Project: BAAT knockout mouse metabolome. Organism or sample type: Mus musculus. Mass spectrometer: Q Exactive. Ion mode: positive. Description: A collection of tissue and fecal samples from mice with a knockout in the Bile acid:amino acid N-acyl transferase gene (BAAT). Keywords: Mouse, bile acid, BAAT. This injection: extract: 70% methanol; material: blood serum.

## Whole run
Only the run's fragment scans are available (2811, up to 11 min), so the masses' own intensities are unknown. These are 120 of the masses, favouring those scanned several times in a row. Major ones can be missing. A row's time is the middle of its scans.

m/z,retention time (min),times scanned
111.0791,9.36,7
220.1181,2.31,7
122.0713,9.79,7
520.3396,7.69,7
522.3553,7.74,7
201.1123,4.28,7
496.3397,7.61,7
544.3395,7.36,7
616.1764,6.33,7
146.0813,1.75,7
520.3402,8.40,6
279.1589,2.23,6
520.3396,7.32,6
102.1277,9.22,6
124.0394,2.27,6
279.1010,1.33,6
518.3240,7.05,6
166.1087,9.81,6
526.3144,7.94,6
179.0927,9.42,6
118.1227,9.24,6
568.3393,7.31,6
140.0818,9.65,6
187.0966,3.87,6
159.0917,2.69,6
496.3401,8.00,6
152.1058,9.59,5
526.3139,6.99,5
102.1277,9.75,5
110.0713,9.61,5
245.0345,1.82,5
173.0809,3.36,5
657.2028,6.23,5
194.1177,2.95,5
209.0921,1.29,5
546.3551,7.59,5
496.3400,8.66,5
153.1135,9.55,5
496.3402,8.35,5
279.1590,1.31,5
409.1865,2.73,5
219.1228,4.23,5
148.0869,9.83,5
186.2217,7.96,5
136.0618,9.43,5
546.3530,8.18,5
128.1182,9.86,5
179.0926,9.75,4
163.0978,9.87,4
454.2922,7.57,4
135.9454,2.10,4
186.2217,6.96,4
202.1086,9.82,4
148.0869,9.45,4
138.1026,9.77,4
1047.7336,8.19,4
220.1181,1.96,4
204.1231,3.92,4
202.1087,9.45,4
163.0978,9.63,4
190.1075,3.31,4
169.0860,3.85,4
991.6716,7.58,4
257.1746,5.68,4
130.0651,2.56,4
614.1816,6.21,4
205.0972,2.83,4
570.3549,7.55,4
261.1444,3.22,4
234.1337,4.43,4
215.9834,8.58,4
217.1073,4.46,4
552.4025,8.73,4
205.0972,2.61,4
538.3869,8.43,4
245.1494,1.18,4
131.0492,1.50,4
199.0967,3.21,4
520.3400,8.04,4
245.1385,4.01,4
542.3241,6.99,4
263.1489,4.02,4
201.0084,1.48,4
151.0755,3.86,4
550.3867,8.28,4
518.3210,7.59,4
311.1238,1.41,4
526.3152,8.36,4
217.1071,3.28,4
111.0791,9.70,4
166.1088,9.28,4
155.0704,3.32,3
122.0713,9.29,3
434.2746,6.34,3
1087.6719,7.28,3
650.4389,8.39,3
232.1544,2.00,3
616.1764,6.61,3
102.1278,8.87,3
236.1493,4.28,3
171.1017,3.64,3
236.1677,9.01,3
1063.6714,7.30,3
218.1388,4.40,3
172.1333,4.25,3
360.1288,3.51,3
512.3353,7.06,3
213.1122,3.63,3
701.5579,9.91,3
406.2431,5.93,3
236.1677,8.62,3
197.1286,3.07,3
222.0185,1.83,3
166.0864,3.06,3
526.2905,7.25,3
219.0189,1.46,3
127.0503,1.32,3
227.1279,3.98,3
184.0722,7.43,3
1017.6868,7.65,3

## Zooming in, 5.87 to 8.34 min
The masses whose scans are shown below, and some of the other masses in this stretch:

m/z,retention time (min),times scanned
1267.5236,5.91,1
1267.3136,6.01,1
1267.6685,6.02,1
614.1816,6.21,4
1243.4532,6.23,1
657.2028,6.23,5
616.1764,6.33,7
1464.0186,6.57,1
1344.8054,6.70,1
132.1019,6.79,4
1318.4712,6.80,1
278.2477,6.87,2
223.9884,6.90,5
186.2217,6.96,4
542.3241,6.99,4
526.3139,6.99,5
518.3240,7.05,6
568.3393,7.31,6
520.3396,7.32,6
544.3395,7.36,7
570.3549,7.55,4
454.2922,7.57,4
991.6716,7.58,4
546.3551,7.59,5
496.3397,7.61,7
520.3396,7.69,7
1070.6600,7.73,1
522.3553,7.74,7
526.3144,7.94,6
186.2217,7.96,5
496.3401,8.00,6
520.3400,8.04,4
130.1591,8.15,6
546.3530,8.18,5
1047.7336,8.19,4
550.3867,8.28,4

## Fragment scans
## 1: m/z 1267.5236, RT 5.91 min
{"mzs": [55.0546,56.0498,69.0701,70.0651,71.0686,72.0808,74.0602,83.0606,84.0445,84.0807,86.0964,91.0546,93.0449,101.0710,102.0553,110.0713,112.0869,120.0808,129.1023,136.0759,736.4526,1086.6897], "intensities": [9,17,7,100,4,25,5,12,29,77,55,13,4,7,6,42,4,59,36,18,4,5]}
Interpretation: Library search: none. No formula scored well. Low-mass fragments fit 136.0759 C8H10NO+, 129.1023 C6H13N2O+, 110.0713 C5H8N3+, 102.0553 C4H8NO2+, 101.0710 C4H9N2O+, 91.0546 C7H7+, 86.0964 C5H12N+, 84.0807 C5H10N+, 84.0445 C4H6NO+, 83.0606 C4H7N2+, 72.0808 C4H10N+, 70.0651 C4H8N+, 69.0701 C5H9+, 56.0498 C3H6N+, 55.0546 C4H7+.

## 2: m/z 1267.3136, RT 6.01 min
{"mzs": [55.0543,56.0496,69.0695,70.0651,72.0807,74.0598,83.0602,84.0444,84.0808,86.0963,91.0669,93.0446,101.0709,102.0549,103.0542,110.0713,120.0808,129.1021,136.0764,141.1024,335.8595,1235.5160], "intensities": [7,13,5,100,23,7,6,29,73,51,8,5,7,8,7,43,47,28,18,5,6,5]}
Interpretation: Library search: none. No formula scored well. Low-mass fragments fit 129.1021 C6H13N2O+, 110.0713 C5H8N3+, 103.0542 C8H7+, 102.0549 C4H8NO2+, 101.0709 C4H9N2O+, 86.0963 C5H12N+, 84.0808 C5H10N+, 84.0444 C4H6NO+, 83.0602 C4H7N2+, 74.0598 C3H8NO+, 72.0807 C4H10N+, 70.0651 C4H8N+, 56.0496 C3H6N+, 55.0543 C4H7+.

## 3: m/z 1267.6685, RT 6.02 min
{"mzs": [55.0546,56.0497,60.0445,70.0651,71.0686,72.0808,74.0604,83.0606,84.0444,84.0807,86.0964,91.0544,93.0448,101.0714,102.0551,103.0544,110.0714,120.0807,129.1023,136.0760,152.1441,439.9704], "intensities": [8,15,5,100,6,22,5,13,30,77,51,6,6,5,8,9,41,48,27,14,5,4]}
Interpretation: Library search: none. No formula scored well. Low-mass fragments fit 136.0760 C8H10NO+, 129.1023 C6H13N2O+, 110.0714 C5H8N3+, 103.0544 C8H7+, 102.0551 C4H8NO2+, 93.0448 C5H5N2+, 91.0544 C7H7+, 86.0964 C5H12N+, 84.0807 C5H10N+, 84.0444 C4H6NO+, 83.0606 C4H7N2+, 72.0808 C4H10N+, 70.0651 C4H8N+, 60.0445 C2H6NO+, 56.0497 C3H6N+, 55.0546 C4H7+.

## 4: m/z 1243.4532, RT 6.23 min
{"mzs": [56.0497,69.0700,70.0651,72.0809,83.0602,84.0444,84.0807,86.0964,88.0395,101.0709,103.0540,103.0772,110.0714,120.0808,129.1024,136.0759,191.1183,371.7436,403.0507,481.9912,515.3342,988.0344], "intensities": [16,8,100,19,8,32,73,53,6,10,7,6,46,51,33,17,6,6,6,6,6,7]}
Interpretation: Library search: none. No formula scored well. Low-mass fragments fit 136.0759 C8H10NO+, 129.1024 C6H13N2O+, 110.0714 C5H8N3+, 103.0540 C8H7+, 101.0709 C4H9N2O+, 88.0395 C3H6NO2+, 86.0964 C5H12N+, 84.0807 C5H10N+, 84.0444 C4H6NO+, 83.0602 C4H7N2+, 72.0809 C4H10N+, 70.0651 C4H8N+, 69.0700 C5H9+, 56.0497 C3H6N+.

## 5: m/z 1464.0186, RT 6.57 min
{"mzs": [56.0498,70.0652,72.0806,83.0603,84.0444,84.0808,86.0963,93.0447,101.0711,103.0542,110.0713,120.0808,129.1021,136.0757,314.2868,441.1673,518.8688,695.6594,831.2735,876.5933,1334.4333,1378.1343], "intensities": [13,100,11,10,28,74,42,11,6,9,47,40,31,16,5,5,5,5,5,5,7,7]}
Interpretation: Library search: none. No formula scored well. Low-mass fragments fit 136.0757 C8H10NO+, 129.1021 C6H13N2O+, 110.0713 C5H8N3+, 103.0542 C8H7+, 101.0711 C4H9N2O+, 93.0447 C5H5N2+, 86.0963 C5H12N+, 84.0808 C5H10N+, 84.0444 C4H6NO+, 83.0603 C4H7N2+, 72.0806 C4H10N+, 70.0652 C4H8N+, 56.0498 C3H6N+.

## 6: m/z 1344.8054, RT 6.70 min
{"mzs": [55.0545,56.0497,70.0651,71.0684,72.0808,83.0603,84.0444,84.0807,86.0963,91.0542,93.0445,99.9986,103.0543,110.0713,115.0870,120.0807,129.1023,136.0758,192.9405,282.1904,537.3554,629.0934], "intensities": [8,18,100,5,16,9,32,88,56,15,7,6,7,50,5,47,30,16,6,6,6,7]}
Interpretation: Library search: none. No formula scored well. Low-mass fragments fit 136.0758 C8H10NO+, 129.1023 C6H13N2O+, 115.0870 C5H11N2O+, 110.0713 C5H8N3+, 103.0543 C8H7+, 93.0445 C5H5N2+, 91.0542 C7H7+, 86.0963 C5H12N+, 84.0807 C5H10N+, 84.0444 C4H6NO+, 83.0603 C4H7N2+, 72.0808 C4H10N+, 70.0651 C4H8N+, 56.0497 C3H6N+, 55.0545 C4H7+.

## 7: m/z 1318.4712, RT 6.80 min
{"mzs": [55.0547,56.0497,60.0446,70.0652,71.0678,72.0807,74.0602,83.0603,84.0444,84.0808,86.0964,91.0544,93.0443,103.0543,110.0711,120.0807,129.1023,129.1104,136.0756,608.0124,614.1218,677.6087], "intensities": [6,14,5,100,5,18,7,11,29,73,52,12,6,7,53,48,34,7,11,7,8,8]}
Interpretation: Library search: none. No formula scored well. Low-mass fragments fit 136.0756 C8H10NO+, 129.1023 C6H13N2O+, 110.0711 C5H8N3+, 103.0543 C8H7+, 93.0443 C5H5N2+, 91.0544 C7H7+, 86.0964 C5H12N+, 84.0808 C5H10N+, 84.0444 C4H6NO+, 83.0603 C4H7N2+, 74.0602 C3H8NO+, 72.0807 C4H10N+, 70.0652 C4H8N+, 60.0446 C2H6NO+, 56.0497 C3H6N+, 55.0547 C4H7+.

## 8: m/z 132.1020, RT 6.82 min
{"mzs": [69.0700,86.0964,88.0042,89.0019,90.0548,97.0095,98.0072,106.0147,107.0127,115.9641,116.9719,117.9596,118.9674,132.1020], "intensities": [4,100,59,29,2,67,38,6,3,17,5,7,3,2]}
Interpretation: Tentatively Leucine, CC(C)CC(N)C(=O)O or a related isomer (C6H13NO2, [M+H]+). Much of the strong signal is not assigned to this ion.

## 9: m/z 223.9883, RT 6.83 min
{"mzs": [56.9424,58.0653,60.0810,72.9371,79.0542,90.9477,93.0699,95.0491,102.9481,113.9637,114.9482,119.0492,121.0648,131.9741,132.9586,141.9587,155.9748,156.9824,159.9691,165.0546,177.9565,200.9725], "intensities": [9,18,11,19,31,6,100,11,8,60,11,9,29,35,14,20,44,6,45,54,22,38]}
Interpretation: Reads as inorganic or metal-containing ion. (p = 0.80)

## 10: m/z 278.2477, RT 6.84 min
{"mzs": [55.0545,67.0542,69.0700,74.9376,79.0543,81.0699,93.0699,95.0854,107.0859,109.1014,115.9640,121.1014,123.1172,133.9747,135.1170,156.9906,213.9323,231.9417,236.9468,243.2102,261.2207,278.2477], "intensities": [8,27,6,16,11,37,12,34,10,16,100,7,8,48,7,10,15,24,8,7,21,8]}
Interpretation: Ion formula probably C18H32NO+. Much of the strong signal is not assigned to this ion.

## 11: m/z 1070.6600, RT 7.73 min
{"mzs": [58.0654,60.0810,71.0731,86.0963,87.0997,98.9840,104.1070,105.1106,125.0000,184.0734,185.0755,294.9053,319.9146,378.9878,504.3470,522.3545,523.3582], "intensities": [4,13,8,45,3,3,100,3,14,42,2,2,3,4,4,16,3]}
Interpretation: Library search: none. No formula scored well. Low-mass fragments fit 104.1070 C5H14NO+, 86.0963 C5H12N+, 60.0810 C3H10N+.

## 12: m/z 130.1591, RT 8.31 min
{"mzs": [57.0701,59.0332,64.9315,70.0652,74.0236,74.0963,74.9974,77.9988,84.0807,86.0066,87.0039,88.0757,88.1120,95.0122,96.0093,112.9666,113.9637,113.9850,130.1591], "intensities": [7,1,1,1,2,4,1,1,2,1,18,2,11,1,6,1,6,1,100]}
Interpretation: Composition C8H20N+; not identified further.

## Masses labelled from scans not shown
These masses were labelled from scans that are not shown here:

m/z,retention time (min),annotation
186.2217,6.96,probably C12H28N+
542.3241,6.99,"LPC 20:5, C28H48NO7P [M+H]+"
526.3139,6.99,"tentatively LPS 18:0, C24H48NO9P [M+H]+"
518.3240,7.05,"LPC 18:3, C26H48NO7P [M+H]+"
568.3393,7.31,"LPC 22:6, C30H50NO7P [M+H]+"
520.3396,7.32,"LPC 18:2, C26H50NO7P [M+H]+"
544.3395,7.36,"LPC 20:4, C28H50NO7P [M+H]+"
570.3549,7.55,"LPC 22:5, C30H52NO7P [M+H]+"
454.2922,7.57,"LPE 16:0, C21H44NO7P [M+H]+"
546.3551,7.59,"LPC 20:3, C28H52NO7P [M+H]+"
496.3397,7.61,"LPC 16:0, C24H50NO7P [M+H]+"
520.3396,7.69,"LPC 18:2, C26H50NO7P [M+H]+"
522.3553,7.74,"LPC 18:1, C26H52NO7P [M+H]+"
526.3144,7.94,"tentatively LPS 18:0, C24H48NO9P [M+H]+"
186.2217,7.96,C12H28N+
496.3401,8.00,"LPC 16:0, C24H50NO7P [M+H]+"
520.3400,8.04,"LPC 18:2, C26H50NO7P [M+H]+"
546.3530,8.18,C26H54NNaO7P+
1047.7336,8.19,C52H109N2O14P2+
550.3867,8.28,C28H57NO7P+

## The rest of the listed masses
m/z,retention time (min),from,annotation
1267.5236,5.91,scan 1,not assigned
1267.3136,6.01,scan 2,not assigned
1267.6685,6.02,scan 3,not assigned
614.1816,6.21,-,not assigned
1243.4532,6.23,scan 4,not assigned
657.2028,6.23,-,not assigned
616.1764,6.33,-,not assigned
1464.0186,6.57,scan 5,not assigned
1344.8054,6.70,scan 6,not assigned
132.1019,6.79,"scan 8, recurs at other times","tentatively Leucine or an isomer, C6H13NO2 [M+H]+ (the spectrum may be mixed) (perhaps background, or a peak's tail)"
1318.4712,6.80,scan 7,not assigned
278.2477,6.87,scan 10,tentatively C18H32NO+ (the spectrum may be mixed)
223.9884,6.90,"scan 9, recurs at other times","probably an inorganic or metal-containing ion (perhaps background, or a peak's tail)"
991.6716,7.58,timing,probably [2M+H]+ of the molecule that gives 496.3397 (LPC 16:0)
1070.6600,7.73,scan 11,not assigned
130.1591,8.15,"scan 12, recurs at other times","probably C8H20N+ (perhaps background, or a peak's tail)"

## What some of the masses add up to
- At 7.61 min, 2 masses probably come from one molecule, LPC 16:0 (C24H50NO7P): 496.3397 [M+H]+ and 991.6716 [2M+H]+.